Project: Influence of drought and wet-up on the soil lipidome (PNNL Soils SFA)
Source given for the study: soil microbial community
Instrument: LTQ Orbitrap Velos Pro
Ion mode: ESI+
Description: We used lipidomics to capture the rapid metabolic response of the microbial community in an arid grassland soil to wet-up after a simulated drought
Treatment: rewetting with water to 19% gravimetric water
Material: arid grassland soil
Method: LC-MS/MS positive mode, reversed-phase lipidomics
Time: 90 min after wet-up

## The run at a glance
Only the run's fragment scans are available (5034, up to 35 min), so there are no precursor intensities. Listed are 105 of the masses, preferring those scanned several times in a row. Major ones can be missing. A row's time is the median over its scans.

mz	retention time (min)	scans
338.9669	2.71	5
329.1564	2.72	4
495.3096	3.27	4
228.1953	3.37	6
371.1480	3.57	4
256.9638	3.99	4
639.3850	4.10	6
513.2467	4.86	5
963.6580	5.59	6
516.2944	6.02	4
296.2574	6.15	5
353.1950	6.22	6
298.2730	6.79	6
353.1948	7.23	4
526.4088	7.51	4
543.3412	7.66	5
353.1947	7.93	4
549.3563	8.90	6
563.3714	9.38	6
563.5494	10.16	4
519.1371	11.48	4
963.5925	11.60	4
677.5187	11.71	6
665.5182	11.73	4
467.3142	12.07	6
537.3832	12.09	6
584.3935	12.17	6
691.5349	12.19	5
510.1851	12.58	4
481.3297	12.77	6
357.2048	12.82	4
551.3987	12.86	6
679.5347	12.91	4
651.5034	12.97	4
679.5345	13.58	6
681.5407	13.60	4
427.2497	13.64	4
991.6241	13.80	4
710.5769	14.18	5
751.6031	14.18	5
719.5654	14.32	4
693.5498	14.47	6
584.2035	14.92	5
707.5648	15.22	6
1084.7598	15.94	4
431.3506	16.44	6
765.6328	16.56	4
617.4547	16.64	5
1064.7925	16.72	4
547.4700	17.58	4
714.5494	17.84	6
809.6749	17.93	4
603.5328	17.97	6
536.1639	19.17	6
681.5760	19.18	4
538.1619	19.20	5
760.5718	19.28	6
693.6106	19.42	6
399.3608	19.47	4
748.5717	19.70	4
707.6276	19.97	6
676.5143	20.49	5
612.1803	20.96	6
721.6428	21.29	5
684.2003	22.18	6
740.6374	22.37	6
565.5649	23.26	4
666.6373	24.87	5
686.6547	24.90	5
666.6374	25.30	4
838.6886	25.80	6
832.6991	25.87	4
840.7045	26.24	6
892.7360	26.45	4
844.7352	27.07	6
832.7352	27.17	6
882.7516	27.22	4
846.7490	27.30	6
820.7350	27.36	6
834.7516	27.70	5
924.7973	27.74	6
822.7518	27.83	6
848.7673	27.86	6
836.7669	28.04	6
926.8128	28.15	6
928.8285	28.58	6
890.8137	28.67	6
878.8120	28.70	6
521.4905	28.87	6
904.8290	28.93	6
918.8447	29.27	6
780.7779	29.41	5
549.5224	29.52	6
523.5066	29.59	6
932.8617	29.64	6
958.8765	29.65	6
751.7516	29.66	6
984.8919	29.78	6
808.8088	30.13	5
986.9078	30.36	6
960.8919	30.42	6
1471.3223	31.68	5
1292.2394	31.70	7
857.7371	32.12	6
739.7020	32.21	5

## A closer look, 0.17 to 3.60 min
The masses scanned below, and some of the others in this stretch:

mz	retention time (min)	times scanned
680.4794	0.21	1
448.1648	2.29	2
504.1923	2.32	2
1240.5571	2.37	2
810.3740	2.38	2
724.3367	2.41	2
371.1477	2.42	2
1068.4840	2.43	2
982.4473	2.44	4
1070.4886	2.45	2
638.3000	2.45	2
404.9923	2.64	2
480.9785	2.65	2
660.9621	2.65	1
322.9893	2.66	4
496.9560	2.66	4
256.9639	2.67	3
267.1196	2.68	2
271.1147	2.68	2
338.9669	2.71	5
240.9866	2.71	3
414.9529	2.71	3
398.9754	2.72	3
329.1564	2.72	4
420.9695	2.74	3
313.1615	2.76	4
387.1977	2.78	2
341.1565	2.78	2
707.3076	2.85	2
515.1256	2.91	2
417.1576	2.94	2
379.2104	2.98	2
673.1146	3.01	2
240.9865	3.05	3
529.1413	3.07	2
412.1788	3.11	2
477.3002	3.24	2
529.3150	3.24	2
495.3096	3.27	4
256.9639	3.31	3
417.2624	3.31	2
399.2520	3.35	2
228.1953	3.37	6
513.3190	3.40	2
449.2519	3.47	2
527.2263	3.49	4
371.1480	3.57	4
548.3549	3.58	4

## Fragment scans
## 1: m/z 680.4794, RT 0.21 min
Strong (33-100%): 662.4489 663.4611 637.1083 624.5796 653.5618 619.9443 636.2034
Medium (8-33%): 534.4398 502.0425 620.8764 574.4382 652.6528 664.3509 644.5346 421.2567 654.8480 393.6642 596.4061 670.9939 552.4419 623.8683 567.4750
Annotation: Best ion formula, uncertain: C42H67NO4P+. Another ion of the same compound would help confirm this. Some main peaks are unassigned, so the spectrum may be mixed.

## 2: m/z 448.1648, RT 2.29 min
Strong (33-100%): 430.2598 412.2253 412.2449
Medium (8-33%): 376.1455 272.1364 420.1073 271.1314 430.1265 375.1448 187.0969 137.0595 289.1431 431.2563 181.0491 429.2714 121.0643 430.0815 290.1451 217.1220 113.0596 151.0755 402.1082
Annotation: Low-mass fragments fit 151.0755 C9H11O2+, 121.0643 C8H9O+, 113.0596 C6H9O2+.

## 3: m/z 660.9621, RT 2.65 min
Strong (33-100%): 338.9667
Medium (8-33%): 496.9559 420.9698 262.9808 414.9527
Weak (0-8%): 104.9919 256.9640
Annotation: Reads as inorganic or metal-containing ion.

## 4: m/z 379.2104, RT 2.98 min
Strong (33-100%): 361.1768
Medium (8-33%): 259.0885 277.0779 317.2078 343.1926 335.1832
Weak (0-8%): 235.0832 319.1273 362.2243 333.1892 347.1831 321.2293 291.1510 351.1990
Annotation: Best ion formula, uncertain: C21H31O6+. A better scan would help confirm this. Some main peaks are unassigned, so the spectrum may be mixed.

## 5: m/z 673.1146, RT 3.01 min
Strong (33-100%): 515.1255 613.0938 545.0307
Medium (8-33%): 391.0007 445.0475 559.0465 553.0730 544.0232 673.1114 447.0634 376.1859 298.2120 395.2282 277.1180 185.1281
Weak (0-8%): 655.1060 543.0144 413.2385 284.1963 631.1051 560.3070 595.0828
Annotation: Neutral losses: C2H4O2 to 613.0938.

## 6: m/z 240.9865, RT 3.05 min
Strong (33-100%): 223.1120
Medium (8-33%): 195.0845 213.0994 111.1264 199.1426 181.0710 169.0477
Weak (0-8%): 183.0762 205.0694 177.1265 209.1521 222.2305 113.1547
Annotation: Reads as inorganic or metal-containing ion. A better scan would help confirm this.

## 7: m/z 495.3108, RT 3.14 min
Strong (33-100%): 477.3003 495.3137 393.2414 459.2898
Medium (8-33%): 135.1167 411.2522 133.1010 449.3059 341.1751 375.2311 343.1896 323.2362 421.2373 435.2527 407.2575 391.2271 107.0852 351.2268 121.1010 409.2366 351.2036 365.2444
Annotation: Neutral losses: H2O to 477.3003, 2 H2O to 459.2898, CH2O2 to 449.3059. Low-mass fragments fit 135.1167 C10H15+, 133.1010 C10H13+, 121.1010 C9H13+, 107.0852 C8H11+. Candidate ion formulas, none certain: C31H43O5+ 0.75.

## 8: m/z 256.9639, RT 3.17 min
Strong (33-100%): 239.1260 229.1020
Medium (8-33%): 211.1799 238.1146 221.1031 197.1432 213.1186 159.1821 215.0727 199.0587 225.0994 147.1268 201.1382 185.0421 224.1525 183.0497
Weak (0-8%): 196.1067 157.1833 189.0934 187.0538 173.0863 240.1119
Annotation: Reads as inorganic or metal-containing ion. A better scan would help confirm this.

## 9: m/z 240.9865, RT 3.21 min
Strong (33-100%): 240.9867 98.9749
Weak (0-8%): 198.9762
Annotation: Reads as inorganic or metal-containing ion.

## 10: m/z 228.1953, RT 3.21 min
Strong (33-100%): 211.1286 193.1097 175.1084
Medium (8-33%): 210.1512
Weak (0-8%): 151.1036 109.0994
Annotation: Best ion formula, uncertain: C13H26NO2+. A better scan would help confirm this. Some main peaks are unassigned, so the spectrum may be mixed.

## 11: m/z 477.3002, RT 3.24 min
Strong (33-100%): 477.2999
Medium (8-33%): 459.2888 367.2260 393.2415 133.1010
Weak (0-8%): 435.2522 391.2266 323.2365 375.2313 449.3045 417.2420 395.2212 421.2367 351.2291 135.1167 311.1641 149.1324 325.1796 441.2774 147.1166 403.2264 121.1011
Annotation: Neutral losses: H2O to 459.2888, CO to 449.3045, C3H6 to 435.2522, C4H8 to 421.2367. Best ion formula, uncertain: C31H41O4+. May be an in-source fragment.

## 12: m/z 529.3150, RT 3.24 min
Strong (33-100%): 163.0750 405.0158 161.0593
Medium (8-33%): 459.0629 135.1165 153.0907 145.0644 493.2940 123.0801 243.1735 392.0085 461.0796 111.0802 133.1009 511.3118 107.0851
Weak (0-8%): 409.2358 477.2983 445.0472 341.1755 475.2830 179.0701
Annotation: Neutral losses: 2 H2O to 493.2940. Low-mass fragments fit 135.1165 C10H15+, 133.1009 C10H13+, 123.0801 C8H11O+, 111.0802 C7H11O+, 107.0851 C8H11+.

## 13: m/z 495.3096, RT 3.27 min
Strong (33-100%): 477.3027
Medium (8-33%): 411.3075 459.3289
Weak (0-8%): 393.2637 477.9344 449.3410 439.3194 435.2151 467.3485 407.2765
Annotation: Best ion formula, uncertain: C31H43O5+. Another ion of the same compound would help confirm this.

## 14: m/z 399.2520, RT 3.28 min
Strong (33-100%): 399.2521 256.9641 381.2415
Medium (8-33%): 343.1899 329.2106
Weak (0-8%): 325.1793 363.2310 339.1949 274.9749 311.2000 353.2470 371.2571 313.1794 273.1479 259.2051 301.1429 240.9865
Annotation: Neutral losses: H2O to 381.2415, C4H8 to 343.1899. Likely formula C25H34O4 ([M+H]+, ion C25H35O4+).
Structure candidates for C25H34O4 [M+H]+, most likely first:
  C=C(C)C1CC23C(=O)C(C(=O)C(C)C)=C(O)C(CC=C(C)C)(CC2C1(C)C)C3=O (0.14)
  CC(C)=CCC1(CC=C(C)C)C(=O)C(C(=O)C(C)C)=C(O)C2=C1OC(C)(C)C=C2 (0.05)
  other (0.81)

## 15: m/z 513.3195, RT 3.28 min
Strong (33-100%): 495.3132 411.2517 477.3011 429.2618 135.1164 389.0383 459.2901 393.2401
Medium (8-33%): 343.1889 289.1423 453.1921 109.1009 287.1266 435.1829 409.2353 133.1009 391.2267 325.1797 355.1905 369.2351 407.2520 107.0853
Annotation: Likely formula C31H44O6 ([M+H]+, ion C31H45O6+).

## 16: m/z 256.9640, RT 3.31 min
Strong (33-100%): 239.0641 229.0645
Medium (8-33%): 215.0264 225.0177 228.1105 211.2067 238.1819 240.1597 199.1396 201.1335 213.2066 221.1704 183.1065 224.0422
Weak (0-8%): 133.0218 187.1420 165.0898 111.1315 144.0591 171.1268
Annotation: Reads as inorganic or metal-containing ion. A better scan would help confirm this.

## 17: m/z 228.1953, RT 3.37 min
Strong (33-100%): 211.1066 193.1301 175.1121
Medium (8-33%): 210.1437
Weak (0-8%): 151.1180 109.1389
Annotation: Composition C13H26NO2+; not identified further. A better scan would help confirm this. Some main peaks are unassigned, so the spectrum may be mixed.

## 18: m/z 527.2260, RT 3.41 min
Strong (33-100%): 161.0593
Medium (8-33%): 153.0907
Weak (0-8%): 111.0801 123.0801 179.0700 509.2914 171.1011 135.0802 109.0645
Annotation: Low-mass fragments fit 123.0801 C8H11O+, 111.0801 C7H11O+. Candidate ion formulas, none certain: C29H35O9+ 0.78.

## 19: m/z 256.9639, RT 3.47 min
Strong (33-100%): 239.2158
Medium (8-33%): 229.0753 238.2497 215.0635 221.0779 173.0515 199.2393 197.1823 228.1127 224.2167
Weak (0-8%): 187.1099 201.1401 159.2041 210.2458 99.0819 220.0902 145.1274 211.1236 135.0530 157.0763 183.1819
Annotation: Reads as inorganic or metal-containing ion. A better scan would help confirm this.

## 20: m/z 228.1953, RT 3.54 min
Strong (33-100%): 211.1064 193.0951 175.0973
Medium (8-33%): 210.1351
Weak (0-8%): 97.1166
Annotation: Best ion formula, uncertain: C13H26NO2+. A better scan would help confirm this. Some main peaks are unassigned, so the spectrum may be mixed.

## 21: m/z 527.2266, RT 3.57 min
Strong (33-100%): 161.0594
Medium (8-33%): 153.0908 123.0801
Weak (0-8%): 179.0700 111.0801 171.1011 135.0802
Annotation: Low-mass fragments fit 123.0801 C8H11O+, 111.0801 C7H11O+. Candidate ion formulas, none certain: C29H35O9+ 0.60.

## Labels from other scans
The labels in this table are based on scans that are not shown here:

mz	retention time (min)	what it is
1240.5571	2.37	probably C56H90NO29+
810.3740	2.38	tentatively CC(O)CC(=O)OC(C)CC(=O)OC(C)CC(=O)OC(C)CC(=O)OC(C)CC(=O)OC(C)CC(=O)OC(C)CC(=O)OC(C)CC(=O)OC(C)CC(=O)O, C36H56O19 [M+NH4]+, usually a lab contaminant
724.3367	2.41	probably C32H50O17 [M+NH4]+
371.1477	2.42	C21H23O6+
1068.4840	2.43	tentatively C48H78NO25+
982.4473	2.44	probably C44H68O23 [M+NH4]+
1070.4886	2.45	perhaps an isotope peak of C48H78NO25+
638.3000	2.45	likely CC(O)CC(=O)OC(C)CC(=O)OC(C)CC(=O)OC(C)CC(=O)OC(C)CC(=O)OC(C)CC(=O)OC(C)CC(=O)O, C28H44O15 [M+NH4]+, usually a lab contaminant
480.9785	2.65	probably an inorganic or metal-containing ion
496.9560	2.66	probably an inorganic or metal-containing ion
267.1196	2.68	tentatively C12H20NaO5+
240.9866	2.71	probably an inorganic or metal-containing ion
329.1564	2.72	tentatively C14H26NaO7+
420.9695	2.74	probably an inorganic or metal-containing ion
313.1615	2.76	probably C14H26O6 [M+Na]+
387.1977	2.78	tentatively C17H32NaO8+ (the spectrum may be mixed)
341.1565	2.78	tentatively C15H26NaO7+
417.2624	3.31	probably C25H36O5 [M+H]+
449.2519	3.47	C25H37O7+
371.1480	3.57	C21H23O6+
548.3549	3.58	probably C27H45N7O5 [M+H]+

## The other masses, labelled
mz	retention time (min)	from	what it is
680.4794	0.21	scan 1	tentatively C42H67NO4P+ (the spectrum may be mixed)
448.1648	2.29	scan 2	unknown
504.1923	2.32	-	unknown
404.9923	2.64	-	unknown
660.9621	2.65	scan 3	probably an inorganic or metal-containing ion
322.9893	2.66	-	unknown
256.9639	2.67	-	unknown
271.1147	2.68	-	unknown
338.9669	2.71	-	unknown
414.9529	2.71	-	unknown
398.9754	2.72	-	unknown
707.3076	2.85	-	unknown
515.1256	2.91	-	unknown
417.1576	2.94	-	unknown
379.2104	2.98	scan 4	tentatively C21H31O6+ (the spectrum may be mixed)
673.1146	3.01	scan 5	unknown
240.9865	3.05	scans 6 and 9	probably an inorganic or metal-containing ion
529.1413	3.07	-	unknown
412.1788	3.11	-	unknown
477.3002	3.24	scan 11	tentatively C31H41O4+
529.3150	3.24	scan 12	unknown
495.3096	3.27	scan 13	tentatively C31H43O5+
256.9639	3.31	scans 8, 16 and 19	probably an inorganic or metal-containing ion
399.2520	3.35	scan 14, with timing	probably [M+H-H2O]+ of the molecule that gives 417.2624 (C25H36O5)
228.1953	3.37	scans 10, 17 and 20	tentatively C13H26NO2+ (the spectrum may be mixed)
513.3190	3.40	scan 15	probably C31H44O6 [M+H]+
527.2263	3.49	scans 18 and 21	unknown

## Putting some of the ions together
- At 3.31 min, 2 masses probably come from one molecule, C25H36O5: 417.2624 [M+H]+ and 399.2520 [M+H-H2O]+.